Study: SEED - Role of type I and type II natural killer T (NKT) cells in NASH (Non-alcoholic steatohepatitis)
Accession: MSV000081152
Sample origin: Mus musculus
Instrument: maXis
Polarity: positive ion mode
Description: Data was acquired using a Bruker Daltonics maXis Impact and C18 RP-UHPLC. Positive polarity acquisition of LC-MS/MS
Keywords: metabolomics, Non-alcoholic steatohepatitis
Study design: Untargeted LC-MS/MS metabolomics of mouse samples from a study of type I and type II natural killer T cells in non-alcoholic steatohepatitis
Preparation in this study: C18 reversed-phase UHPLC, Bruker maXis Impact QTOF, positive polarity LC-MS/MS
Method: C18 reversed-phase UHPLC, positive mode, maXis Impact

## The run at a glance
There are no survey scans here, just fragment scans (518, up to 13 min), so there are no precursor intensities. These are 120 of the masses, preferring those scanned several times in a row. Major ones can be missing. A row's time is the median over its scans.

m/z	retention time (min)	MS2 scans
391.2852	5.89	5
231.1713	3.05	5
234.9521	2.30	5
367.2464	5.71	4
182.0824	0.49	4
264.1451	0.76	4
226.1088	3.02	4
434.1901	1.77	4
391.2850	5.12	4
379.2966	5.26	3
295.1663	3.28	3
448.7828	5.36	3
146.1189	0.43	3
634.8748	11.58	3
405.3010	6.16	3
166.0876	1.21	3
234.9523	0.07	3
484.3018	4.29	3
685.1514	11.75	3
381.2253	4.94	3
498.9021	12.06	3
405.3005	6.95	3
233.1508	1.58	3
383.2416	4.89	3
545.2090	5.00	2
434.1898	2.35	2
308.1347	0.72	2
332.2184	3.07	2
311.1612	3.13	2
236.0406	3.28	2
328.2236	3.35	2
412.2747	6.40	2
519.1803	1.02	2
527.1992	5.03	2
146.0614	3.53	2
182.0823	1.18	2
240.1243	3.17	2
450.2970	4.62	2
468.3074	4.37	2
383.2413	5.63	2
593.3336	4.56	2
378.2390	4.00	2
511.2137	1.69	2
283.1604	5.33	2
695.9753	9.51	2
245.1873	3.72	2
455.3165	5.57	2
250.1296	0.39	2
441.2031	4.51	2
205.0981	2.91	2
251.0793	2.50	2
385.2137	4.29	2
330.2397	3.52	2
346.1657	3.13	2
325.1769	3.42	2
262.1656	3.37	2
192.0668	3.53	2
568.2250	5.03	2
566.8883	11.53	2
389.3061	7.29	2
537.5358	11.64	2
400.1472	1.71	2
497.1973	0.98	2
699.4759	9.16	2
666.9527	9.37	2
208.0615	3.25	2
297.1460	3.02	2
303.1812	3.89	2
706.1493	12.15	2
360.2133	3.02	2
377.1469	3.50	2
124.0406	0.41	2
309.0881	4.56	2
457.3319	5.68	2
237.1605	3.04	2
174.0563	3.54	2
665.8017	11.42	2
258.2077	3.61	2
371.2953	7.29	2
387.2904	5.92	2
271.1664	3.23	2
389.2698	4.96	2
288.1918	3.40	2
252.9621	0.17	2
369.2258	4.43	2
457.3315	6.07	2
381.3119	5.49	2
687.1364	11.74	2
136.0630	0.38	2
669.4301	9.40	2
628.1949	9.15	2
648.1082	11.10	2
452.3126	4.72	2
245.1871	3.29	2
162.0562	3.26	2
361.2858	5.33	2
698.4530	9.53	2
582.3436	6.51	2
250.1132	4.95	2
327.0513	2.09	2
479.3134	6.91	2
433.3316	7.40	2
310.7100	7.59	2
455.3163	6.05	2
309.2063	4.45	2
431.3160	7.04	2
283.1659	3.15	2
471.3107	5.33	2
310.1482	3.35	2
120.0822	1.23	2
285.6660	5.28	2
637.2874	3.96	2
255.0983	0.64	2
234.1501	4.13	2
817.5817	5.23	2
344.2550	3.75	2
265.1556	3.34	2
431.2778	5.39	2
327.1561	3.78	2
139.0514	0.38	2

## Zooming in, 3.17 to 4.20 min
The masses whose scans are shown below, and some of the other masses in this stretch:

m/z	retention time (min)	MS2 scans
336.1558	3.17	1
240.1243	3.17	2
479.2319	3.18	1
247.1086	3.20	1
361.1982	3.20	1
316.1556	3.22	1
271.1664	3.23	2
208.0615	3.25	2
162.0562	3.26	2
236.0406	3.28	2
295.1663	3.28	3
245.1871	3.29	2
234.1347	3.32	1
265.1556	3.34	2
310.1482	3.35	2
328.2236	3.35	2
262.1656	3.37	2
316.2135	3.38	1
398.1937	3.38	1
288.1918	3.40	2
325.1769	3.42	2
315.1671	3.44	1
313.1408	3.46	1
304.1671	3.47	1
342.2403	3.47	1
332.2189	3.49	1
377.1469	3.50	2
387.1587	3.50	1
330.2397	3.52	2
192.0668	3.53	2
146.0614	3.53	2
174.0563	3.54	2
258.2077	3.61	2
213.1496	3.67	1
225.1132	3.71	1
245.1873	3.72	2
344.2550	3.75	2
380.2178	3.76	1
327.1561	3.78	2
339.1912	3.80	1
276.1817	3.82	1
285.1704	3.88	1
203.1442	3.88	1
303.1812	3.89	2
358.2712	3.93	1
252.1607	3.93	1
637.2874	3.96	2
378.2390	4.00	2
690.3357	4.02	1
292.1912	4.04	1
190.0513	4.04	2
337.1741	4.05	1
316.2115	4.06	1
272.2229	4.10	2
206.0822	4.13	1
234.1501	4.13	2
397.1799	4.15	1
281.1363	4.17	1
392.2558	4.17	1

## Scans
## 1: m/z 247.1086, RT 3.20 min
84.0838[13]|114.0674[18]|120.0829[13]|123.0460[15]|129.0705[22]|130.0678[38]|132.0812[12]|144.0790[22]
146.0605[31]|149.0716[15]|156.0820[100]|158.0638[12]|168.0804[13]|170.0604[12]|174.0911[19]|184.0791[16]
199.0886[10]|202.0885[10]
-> Ion formula probably C13H15N2O3+.
Peak formulas, by exact mass:
- 202.0885 C12H12NO2+ (CH3NO lost)
- 199.0886 C12H11N2O+ (CH4O2 lost)
- 184.0791 C12H10NO+ (CH5NO2 lost)
- 174.0911 C11H12NO+ (C2H3NO2 lost)
- 170.0604 C11H8NO+ (C2H7NO2 lost)
- 156.0820 C11H10N+ (C2H5NO3 lost)
- 149.0716 C8H9N2O+ (C5H6O2 lost)
- 146.0605 C9H8NO+
- 132.0812 C9H10N+
- 130.0678 C9H8N+
- 129.0705 C10H9+
- 123.0460 C7H7O2+
- 120.0829 C8H10N+
Chance of each structure for C13H14N2O3 [M+H]+:
- Hyrtioreticulin C, CC1NC(C(=O)O)Cc2c[nH]c3ccc(O)c1c23 0.08
- NC1CCc2cccc3c2N(C1=O)C(C(=O)O)C3 0.04
- not listed 0.88

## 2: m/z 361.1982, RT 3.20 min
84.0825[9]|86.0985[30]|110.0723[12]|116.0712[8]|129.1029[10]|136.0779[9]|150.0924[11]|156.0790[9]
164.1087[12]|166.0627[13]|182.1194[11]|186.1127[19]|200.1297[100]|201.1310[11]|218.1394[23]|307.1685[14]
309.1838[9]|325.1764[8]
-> The ion is C16H29N2O7+.
Peak formulas, by exact mass:
- 325.1764 C16H25N2O5+ (2 H2O lost)
- 307.1685 C16H23N2O4+ (3 H2O lost)
- 218.1394 C10H20NO4+
- 200.1297 C10H18NO3+
- 186.1127 C9H16NO3+
- 182.1194 C10H16NO2+
- 164.1087 C10H14NO+
- 150.0924 C9H12NO+
- 136.0779 C8H10NO+
- 129.1029 C6H13N2O+
- 116.0712 C5H10NO2+
- 86.0985 C5H12N+
- 84.0825 C5H10N+

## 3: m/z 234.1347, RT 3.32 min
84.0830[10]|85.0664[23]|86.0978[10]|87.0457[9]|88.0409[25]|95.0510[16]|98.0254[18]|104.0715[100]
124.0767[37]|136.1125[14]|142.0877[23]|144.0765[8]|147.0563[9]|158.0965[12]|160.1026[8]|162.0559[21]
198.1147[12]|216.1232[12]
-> Tentatively Methyl pantothenate, COC(=O)CCNC(=O)C(O)C(C)(C)CO (C10H19NO5, [M+H]+). Likely class: Carboxylic acids and derivatives.
Peak formulas, by exact mass:
- 216.1232 C10H18NO4+ (H2O lost)
- 198.1147 C10H16NO3+ (2 H2O lost)
- 142.0877 C7H12NO2+ (C3H8O3 lost)
- 136.1125 C9H14N+
- 124.0767 C7H10NO+
- 104.0715 C4H10NO2+
- 98.0254 C4H4NO2+
- 95.0510 C6H7O+
- 88.0409 C3H6NO2+
- 87.0457 C4H7O2+
- 86.0978 C5H12N+
- 85.0664 C5H9O+
- 84.0830 C5H10N+
Chance of each structure for C10H19NO5 [M+H]+:
- Methyl pantothenate, COC(=O)CCNC(=O)C(O)C(C)(C)CO 0.67
- not listed 0.33

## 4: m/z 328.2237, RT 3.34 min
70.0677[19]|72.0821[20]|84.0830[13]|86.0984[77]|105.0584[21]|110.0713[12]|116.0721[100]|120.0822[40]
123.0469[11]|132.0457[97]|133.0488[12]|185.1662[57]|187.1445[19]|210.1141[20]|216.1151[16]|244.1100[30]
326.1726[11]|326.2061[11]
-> Tentatively Leu-Val-Pro, CC(C)CC(N)C(=O)NC(C(=O)N1CCCC1C(=O)O)C(C)C or a related isomer (C16H29N3O4, [M+H]+).
Peak formulas, by exact mass:
- 210.1141 C11H16NO3+
- 187.1445 C9H19N2O2+
- 185.1662 C10H21N2O+
- 132.0457 C8H6NO+
- 120.0822 C8H10N+
- 116.0721 C5H10NO2+
- 110.0713 C5H8N3+
- 86.0984 C5H12N+
- 84.0830 C5H10N+
- 72.0821 C4H10N+

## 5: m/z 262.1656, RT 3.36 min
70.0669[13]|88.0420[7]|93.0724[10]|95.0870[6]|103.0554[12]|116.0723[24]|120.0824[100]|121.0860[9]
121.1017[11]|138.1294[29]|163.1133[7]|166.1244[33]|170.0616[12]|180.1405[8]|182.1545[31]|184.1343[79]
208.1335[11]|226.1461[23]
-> Ion C12H24NO5+, likely [M+H]+ of C12H23NO5; structure open.
Peak formulas, by exact mass:
- 226.1461 C12H20NO3+ (2 H2O lost)
- 208.1335 C12H18NO2+ (3 H2O lost)
- 184.1343 C10H18NO2+ (C2H6O3 lost)
- 182.1545 C11H20NO+ (CH4O4 lost)
- 180.1405 C11H18NO+
- 166.1244 C10H16NO+
- 163.1133 C11H15O+
- 138.1294 C9H16N+
- 121.1017 C9H13+
- 120.0824 C8H10N+
- 116.0723 C5H10NO2+
- 103.0554 C8H7+
- 95.0870 C7H11+
- 93.0724 C7H9+
- 70.0669 C4H8N+

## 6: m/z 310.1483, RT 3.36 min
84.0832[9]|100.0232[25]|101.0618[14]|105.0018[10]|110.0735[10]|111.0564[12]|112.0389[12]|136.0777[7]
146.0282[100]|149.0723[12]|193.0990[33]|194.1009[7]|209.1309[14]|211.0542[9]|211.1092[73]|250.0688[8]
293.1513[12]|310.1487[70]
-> Ion formula probably C16H24NO3S+. This scan alone may not settle the call.
Peak formulas, by exact mass:
- 310.1487 C16H24NO3S+ (precursor)
- 146.0282 C5H8NO2S+
- 136.0777 C8H10NO+
- 112.0389 C5H6NO2+
- 105.0018 C3H5O2S+
- 101.0618 C5H9O2+
- 100.0232 C4H6NS+
- 84.0832 C5H10N+
Chance of each structure for C16H23NO3S [M+H]+:
- CCC(C)(C)c1ccc(OCC2NC(C(=O)O)CS2)cc1 0.21
- Cc1ccc(C(C)(C)C)c(OCC2NC(C(=O)O)CS2)c1 0.04
- not listed 0.75

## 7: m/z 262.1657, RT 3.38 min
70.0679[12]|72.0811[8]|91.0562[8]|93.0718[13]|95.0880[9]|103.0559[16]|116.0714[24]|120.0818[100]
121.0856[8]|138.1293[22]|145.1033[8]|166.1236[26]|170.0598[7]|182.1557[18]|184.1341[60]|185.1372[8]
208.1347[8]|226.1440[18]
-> Ion C12H24NO5+, likely [M+H]+ of C12H23NO5; structure open.
Peak formulas, by exact mass:
- 226.1440 C12H20NO3+ (2 H2O lost)
- 208.1347 C12H18NO2+ (3 H2O lost)
- 184.1341 C10H18NO2+ (C2H6O3 lost)
- 182.1557 C11H20NO+ (CH4O4 lost)
- 166.1236 C10H16NO+
- 145.1033 C11H13+
- 138.1293 C9H16N+
- 120.0818 C8H10N+
- 116.0714 C5H10NO2+
- 103.0559 C8H7+
- 95.0880 C7H11+
- 93.0718 C7H9+
- 91.0562 C7H7+
- 72.0811 C4H10N+

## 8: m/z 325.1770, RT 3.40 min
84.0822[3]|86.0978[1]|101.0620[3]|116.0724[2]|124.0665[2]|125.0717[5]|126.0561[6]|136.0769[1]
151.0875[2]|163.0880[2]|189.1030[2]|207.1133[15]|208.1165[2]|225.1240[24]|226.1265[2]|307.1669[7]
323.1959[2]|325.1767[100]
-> Ion formula probably C16H25N2O5+. This scan alone may not settle the call.
Peak formulas, by exact mass:
- 325.1767 C16H25N2O5+ (precursor)
- 307.1669 C16H23N2O4+ (H2O lost)
- 225.1240 C11H17N2O3+
- 207.1133 C11H15N2O2+
- 189.1030 C11H13N2O+
- 163.0880 C9H11N2O+
- 151.0875 C8H11N2O+
- 136.0769 C8H10NO+
- 126.0561 C6H8NO2+
- 125.0717 C6H9N2O+
- 116.0724 C5H10NO2+
- 101.0620 C5H9O2+
- 86.0978 C5H12N+
- 84.0822 C5H10N+

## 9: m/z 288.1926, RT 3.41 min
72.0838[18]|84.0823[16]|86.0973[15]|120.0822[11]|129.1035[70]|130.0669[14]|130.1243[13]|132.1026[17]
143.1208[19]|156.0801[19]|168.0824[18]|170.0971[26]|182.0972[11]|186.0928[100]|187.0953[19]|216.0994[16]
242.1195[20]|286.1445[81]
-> Ion C13H26N3O4+, likely [M+H]+ of C13H25N3O4; structure open.
Peak formulas, by exact mass:
- 216.0994 C8H14N3O4+ (C5H12 lost)
- 170.0971 C12H12N+
- 143.1208 C7H15N2O+
- 132.1026 C6H14NO2+
- 130.1243 C7H16NO+
- 130.0669 C9H8N+
- 129.1035 C6H13N2O+
- 120.0822 C8H10N+
- 86.0973 C5H12N+
- 84.0823 C5H10N+

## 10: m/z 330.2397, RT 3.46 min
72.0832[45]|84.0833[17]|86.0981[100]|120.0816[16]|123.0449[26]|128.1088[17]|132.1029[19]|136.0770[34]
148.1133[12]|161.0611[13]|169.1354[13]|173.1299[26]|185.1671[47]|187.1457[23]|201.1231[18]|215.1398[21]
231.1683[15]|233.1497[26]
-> Ion C16H32N3O4+, likely [M+H]+ of C16H31N3O4; structure open.
Peak formulas, by exact mass:
- 233.1497 C10H21N2O4+ (C6H11N lost)
- 215.1398 C10H19N2O3+
- 201.1231 C9H17N2O3+
- 187.1457 C9H19N2O2+
- 185.1671 C10H21N2O+
- 173.1299 C8H17N2O2+
- 169.1354 C9H17N2O+
- 161.0611 C10H9O2+
- 148.1133 C10H14N+
- 136.0770 C8H10NO+
- 132.1029 C6H14NO2+
- 128.1088 C7H14NO+
- 123.0449 C7H7O2+
- 120.0816 C8H10N+
- 86.0981 C5H12N+

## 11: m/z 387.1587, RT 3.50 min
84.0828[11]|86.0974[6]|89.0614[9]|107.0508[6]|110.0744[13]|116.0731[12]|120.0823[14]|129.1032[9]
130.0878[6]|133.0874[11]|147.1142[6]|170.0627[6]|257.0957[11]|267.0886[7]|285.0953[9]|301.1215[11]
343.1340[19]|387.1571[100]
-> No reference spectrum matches. No formula scored well. Small ions: 120.0823 C8H10N+, 116.0731 C5H10NO2+, 89.0614 C4H9O2+, 86.0974 C5H12N+, 84.0828 C5H10N+.

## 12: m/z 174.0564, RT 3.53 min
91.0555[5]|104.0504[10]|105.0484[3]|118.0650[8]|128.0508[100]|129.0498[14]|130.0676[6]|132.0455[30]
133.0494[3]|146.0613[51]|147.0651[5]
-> The ion is C10H8NO2+.
Peak formulas, by exact mass:
- 146.0613 C9H8NO+ (CO lost)
- 132.0455 C8H6NO+ (C2H2O lost)
- 130.0676 C9H8N+ (CO2 lost)
- 128.0508 C9H6N+ (CH2O2 lost)
- 118.0650 C8H8N+ (C2O2 lost)
- 104.0504 C7H6N+ (C3H2O2 lost)
- 91.0555 C7H7+ (C3HNO2 lost)

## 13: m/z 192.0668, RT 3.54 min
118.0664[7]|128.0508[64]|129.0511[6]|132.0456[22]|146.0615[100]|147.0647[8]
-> Neutral formula C10H9NO3 ([M+H]+); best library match (2-oxo-2,3-dihydro-1H-indol-3-yl)acetic acid, SMILES O=C(O)CC1C(=O)Nc2ccccc21. The isomer 2-oxo-1,2,3,4-tetrahydroquinoline-4-carboxylic acid (O=C1CC(C(=O)O)c2ccccc2N1) fits about as well.
Peak formulas, by exact mass:
- 146.0615 C9H8NO+ (CH2O2 lost)
- 132.0456 C8H6NO+ (C2H4O2 lost)
- 128.0508 C9H6N+ (CH2O2 + H2O lost)
- 118.0664 C8H8N+ (C2H2O3 lost)

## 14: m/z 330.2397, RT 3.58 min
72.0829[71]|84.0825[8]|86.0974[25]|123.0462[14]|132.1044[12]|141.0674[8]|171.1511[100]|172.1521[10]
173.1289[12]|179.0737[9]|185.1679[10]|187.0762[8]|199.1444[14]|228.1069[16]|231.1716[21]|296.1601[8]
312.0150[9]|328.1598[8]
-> Ion C16H32N3O4+, likely [M+H]+ of C16H31N3O4; structure open. This scan alone may not settle the call.
Peak formulas, by exact mass:
- 231.1716 C11H23N2O3+ (C5H9NO lost)
- 199.1444 C10H19N2O2+
- 185.1679 C10H21N2O+
- 173.1289 C8H17N2O2+
- 171.1511 C9H19N2O+
- 141.0674 C6H9N2O2+
- 132.1044 C6H14NO2+
- 123.0462 C7H7O2+
- 86.0974 C5H12N+
- 84.0825 C5H10N+
- 72.0829 C4H10N+

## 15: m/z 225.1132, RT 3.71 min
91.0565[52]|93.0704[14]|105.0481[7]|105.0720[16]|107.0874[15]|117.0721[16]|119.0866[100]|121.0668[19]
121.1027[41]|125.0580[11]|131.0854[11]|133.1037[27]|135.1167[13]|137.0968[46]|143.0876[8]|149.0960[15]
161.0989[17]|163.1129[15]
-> The ion is C12H17O4+.
Peak formulas, by exact mass:
- 163.1129 C11H15O+ (CH2O3 lost)
- 161.0989 C11H13O+ (CH2O2 + H2O lost)
- 149.0960 C10H13O+ (C2H4O3 lost)
- 143.0876 C11H11+
- 137.0968 C9H13O+ (C3H4O3 lost)
- 135.1167 C10H15+ (C2H2O4 lost)
- 133.1037 C10H13+ (C2H4O4 lost)
- 131.0854 C10H11+ (C2H6O4 lost)
- 121.1027 C9H13+
- 121.0668 C8H9O+
- 119.0866 C9H11+
- 117.0721 C9H9+
- 107.0874 C8H11+
- 105.0720 C8H9+
- 93.0704 C7H9+
- 91.0565 C7H7+

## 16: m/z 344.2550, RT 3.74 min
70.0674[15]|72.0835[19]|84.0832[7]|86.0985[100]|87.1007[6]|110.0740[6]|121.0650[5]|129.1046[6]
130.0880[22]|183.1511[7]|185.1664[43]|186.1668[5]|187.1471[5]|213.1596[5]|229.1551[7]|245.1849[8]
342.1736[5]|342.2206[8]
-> Ion C17H34N3O4+, likely [M+H]+ of C17H33N3O4; structure open.
Peak formulas, by exact mass:
- 229.1551 C11H21N2O3+
- 213.1596 C11H21N2O2+
- 187.1471 C9H19N2O2+
- 185.1664 C10H21N2O+
- 183.1511 C10H19N2O+
- 130.0880 C6H12NO2+
- 129.1046 C6H13N2O+
- 121.0650 C8H9O+
- 86.0985 C5H12N+
- 84.0832 C5H10N+
- 70.0674 C4H8N+

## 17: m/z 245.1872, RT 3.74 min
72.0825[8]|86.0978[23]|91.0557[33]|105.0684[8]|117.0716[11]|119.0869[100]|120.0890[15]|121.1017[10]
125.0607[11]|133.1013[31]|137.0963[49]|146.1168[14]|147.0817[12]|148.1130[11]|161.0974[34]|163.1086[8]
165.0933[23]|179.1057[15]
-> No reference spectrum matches. Tentative formulas, best first: C12H25N2O3+, score 0.30. Small ions: 86.0978 C5H12N+, 72.0825 C4H10N+.

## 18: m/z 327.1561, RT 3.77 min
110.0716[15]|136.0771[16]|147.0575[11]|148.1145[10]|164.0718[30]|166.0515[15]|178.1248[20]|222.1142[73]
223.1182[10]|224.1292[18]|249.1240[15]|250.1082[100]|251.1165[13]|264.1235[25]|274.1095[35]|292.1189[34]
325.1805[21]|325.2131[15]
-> Ion C15H23N2O6+, likely [M+H]+ of C15H22N2O6; structure open.
Peak formulas, by exact mass:
- 292.1189 C15H18NO5+ (H2O + NH3 lost)
- 274.1095 C15H16NO4+ (2 H2O + NH3 lost)
- 264.1235 C14H18NO4+ (CH5NO2 lost)
- 250.1082 C13H16NO4+ (C2H7NO2 lost)
- 249.1240 C13H17N2O3+ (C2H6O3 lost)
- 224.1292 C12H18NO3+
- 222.1142 C12H16NO3+
- 178.1248 C11H16NO+
- 166.0515 C8H8NO3+
- 164.0718 C9H10NO2+
- 148.1145 C10H14N+
- 147.0575 C8H7N2O+
- 136.0771 C8H10NO+

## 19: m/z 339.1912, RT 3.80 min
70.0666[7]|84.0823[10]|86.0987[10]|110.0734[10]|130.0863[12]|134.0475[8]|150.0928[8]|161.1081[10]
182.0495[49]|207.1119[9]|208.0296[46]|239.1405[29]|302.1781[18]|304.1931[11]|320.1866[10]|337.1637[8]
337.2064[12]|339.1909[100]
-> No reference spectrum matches. No formula scored well. Small ions: 86.0987 C5H12N+, 84.0823 C5H10N+, 70.0666 C4H8N+.

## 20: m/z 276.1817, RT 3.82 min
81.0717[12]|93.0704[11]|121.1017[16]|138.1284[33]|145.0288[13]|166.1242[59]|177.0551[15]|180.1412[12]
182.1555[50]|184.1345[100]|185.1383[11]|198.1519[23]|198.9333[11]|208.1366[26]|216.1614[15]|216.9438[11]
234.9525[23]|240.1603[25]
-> Ion formula probably C13H26NO5+.
Peak formulas, by exact mass:
- 240.1603 C13H22NO3+ (2 H2O lost)
- 216.1614 C11H22NO3+ (C2H4O2 lost)
- 208.1366 C12H18NO2+
- 198.1519 C11H20NO2+ (C2H6O3 lost)
- 184.1345 C10H18NO2+ (C3H8O3 lost)
- 182.1555 C11H20NO+ (C2H6O4 lost)
- 180.1412 C11H18NO+
- 166.1242 C10H16NO+
- 138.1284 C9H16N+
- 121.1017 C9H13+
- 93.0704 C7H9+
- 81.0717 C6H9+

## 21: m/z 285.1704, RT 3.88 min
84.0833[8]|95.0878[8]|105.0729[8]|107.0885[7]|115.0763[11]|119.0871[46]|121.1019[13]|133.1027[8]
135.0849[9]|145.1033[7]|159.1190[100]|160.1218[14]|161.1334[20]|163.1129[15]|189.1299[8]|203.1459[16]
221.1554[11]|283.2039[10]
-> The ion is C15H25O5+.
Peak formulas, by exact mass:
- 221.1554 C14H21O2+ (CH2O2 + H2O lost)
- 203.1459 C14H19O+
- 189.1299 C13H17O+
- 163.1129 C11H15O+
- 161.1334 C12H17+
- 159.1190 C12H15+
- 145.1033 C11H13+
- 133.1027 C10H13+
- 121.1019 C9H13+
- 119.0871 C9H11+
- 115.0763 C6H11O2+
- 95.0878 C7H11+

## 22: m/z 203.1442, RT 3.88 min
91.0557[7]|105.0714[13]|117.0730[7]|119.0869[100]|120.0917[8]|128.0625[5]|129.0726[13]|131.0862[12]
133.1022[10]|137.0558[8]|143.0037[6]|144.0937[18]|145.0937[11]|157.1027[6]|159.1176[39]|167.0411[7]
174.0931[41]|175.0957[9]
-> The ion is C14H19O+.
Peak formulas, by exact mass:
- 159.1176 C12H15+ (C2H4O lost)
- 157.1027 C12H13+ (C2H6O lost)
- 133.1022 C10H13+ (C4H6O lost)
- 131.0862 C10H11+ (C4H8O lost)
- 129.0726 C10H9+ (C4H10O lost)
- 119.0869 C9H11+ (C5H8O lost)
- 105.0714 C8H9+ (C6H10O lost)
- 91.0557 C7H7+

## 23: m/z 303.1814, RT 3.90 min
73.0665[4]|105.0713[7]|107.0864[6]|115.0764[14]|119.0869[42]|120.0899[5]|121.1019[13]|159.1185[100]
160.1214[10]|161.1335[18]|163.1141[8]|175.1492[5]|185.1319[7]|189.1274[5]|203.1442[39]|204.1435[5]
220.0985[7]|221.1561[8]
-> Ion C15H27O6+, likely [M+H]+ of C15H26O6; structure open.
Peak formulas, by exact mass:
- 221.1561 C14H21O2+
- 203.1442 C14H19O+
- 189.1274 C13H17O+
- 175.1492 C13H19+
- 163.1141 C11H15O+
- 161.1335 C12H17+
- 159.1185 C12H15+
- 121.1019 C9H13+
- 119.0869 C9H11+
- 115.0764 C6H11O2+
- 107.0864 C8H11+
- 105.0713 C8H9+
- 73.0665 C4H9O+

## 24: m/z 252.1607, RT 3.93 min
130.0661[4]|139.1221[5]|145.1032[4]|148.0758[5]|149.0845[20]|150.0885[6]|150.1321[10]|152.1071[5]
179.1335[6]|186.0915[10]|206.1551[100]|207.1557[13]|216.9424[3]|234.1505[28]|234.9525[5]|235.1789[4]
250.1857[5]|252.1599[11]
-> Ion C14H22NO3+, likely [M+H]+ of C14H21NO3; structure open.
Peak formulas, by exact mass:
- 252.1599 C14H22NO3+ (precursor)
- 234.1505 C14H20NO2+ (H2O lost)
- 206.1551 C13H20NO+ (CH2O2 lost)
- 186.0915 C12H12NO+
- 152.1071 C9H14NO+
- 148.0758 C9H10NO+
- 145.1032 C11H13+

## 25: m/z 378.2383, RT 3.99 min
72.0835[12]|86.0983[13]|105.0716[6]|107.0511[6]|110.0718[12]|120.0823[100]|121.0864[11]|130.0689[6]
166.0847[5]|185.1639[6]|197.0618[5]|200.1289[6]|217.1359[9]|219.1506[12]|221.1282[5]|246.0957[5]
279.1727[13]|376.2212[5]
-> Ion C20H32N3O4+, likely [M+H]+ of C20H31N3O4; structure open.
Peak formulas, by exact mass:
- 279.1727 C15H23N2O3+ (C5H9NO lost)
- 221.1282 C12H17N2O2+
- 219.1506 C13H19N2O+
- 217.1359 C13H17N2O+
- 200.1289 C10H18NO3+
- 197.0618 C13H9O2+
- 166.0847 C4H12N3O4+
- 120.0823 C8H10N+
- 110.0718 C5H8N3+
- 107.0511 C7H7O+
- 105.0716 C8H9+
- 86.0983 C5H12N+
Chance of each structure for C20H31N3O4 [M+H]+:
- Phe-Val-Ile, CCC(C)C(NC(=O)C(NC(=O)C(N)Cc1ccccc1)C(C)C)C(=O)O 0.05
- Phe-Leu-Val, CC(C)CC(NC(=O)C(N)Cc1ccccc1)C(=O)NC(C(=O)O)C(C)C 0.05
- Phe-Ile-Val, CCC(C)C(NC(=O)C(N)Cc1ccccc1)C(=O)NC(C(=O)O)C(C)C 0.04
- not listed 0.86

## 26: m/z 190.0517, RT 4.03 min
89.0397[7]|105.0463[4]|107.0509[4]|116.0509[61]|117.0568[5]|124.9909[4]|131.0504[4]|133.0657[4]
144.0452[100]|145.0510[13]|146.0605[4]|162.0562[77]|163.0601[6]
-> [M+H]+ of C10H7NO3, probably Kynurenic acid, O=C(O)c1cc(=O)c2ccccc2[nH]1. Likely class: Quinolines and derivatives.
Peak formulas, by exact mass:
- 162.0562 C9H8NO2+ (CO lost)
- 146.0605 C9H8NO+ (CO2 lost)
- 144.0452 C9H6NO+ (CH2O2 lost)
- 131.0504 C9H7O+ (CHNO2 lost)
- 116.0509 C8H6N+ (C2H2O3 lost)
- 89.0397 C7H5+
Chance of each structure for C10H7NO3 [M+H]+:
- Kynurenic acid, O=C(O)c1cc(=O)c2ccccc2[nH]1 0.76
- 8-hydroxy-2-quinolinecarboxylic acid, O=C(O)c1ccc2cccc(O)c2n1 0.05
- not listed 0.19

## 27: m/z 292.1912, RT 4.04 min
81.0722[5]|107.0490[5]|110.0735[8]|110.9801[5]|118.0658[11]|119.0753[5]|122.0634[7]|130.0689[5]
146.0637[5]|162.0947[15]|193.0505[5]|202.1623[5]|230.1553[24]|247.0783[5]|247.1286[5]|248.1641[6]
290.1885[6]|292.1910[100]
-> Ion formula probably C17H26NO3+.

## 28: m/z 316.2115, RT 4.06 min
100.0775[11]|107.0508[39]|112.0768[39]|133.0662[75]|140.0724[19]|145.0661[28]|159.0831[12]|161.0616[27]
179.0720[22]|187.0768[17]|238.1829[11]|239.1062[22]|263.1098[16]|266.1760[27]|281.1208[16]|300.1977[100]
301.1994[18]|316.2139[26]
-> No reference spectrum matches. Tentative formulas, best first: C16H30NO5+, score 0.50.

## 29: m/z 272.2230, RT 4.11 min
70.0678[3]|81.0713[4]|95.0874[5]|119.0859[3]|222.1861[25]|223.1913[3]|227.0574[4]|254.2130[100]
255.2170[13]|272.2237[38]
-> Tentatively COC(=O)CCCCCCCC1CCC(O)C(C)N1 (C15H29NO3, [M+H]+).
Peak formulas, by exact mass:
- 272.2237 C15H30NO3+ (precursor)
- 254.2130 C15H28NO2+ (H2O lost)
- 222.1861 C14H24NO+
- 95.0874 C7H11+
- 81.0713 C6H9+
Chance of each structure for C15H29NO3 [M+H]+:
- COC(=O)CCCCCCCC1CCC(O)C(C)N1 0.51
- not listed 0.49

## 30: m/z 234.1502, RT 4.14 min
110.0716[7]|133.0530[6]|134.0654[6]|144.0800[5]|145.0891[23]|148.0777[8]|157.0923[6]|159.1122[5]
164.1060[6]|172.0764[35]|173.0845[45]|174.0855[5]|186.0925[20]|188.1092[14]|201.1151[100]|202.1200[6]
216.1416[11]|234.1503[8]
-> The ion is C14H20NO2+.
Peak formulas, by exact mass:
- 234.1503 C14H20NO2+ (precursor)
- 216.1416 C14H18NO+ (H2O lost)
- 188.1092 C12H14NO+ (C2H6O lost)
- 186.0925 C12H12NO+
- 172.0764 C11H10NO+
- 148.0777 C9H10NO+ (C5H10O lost)

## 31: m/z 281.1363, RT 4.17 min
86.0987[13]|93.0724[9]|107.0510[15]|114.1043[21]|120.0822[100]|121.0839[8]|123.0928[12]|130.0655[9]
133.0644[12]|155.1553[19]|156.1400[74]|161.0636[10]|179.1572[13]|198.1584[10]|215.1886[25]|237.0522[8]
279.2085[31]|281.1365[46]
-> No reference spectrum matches. No formula scored well. Small ions: 120.0822 C8H10N+, 86.0987 C5H12N+.

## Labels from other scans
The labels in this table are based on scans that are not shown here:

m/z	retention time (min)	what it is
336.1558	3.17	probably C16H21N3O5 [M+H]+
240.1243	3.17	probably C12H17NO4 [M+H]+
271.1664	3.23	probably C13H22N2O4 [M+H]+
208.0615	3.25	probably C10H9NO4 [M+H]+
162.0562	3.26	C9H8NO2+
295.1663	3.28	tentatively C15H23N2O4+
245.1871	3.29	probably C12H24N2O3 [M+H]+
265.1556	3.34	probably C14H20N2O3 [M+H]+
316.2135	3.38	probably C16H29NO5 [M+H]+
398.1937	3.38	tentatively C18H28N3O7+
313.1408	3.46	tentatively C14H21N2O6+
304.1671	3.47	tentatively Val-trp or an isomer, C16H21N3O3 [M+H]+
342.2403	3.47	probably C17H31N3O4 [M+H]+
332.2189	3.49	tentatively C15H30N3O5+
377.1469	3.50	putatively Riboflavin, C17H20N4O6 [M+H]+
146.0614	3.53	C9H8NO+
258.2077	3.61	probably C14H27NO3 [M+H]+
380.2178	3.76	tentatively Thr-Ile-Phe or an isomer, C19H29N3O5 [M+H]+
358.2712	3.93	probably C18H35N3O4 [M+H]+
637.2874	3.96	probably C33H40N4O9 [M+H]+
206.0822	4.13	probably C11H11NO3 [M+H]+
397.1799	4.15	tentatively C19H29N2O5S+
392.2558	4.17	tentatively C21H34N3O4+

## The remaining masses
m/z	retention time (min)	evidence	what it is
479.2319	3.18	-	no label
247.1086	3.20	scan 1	tentatively C13H15N2O3+
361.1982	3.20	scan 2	C16H29N2O7+
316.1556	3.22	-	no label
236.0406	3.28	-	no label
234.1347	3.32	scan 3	tentatively Methyl pantothenate, C10H19NO5 [M+H]+
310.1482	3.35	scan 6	tentatively C16H24NO3S+
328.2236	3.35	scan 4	tentatively Leu-Val-Pro or an isomer, C16H29N3O4 [M+H]+
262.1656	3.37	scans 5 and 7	probably C12H23NO5 [M+H]+
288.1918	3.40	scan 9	probably C13H25N3O4 [M+H]+
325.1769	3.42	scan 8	tentatively C16H25N2O5+
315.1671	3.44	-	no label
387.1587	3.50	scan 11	no label
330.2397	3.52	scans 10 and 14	probably C16H31N3O4 [M+H]+
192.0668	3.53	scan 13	putatively (2-oxo-2,3-dihydro-1H-indol-3-yl)acetic acid or an isomer, C10H9NO3 [M+H]+
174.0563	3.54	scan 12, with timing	probably [M+H-H2O]+ of the molecule that gives 192.0668 (putatively (2-oxo-2,3-dihydro-1H-indol-3-yl)acetic acid or an isomer)
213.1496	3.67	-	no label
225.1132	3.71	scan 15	C12H17O4+
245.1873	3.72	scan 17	no label
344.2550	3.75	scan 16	probably C17H33N3O4 [M+H]+
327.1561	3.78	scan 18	probably C15H22N2O6 [M+H]+
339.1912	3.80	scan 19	no label
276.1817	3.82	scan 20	tentatively C13H26NO5+
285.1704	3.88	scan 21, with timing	probably [M+H-H2O]+ of the molecule that gives 303.1812 (C15H26O6)
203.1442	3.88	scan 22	C14H19O+
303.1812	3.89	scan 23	probably C15H26O6 [M+H]+
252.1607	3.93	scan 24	probably C14H21NO3 [M+H]+
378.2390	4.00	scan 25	probably C20H31N3O4 [M+H]+
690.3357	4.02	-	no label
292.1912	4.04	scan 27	tentatively C17H26NO3+
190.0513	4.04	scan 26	likely Kynurenic acid, C10H7NO3 [M+H]+
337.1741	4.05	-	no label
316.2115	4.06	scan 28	no label
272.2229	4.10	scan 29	tentatively COC(=O)CCCCCCCC1CCC(O)C(C)N1, C15H29NO3 [M+H]+
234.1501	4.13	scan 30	C14H20NO2+
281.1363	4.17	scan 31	no label

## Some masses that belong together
- At 3.53 min, 2 masses probably come from one molecule, putatively (2-oxo-2,3-dihydro-1H-indol-3-yl)acetic acid or an isomer (C10H9NO3): 192.0668 [M+H]+ and 174.0563 [M+H-H2O]+.
- At 3.89 min, 2 masses probably come from one molecule, C15H26O6: 303.1812 [M+H]+ and 285.1704 [M+H-H2O]+.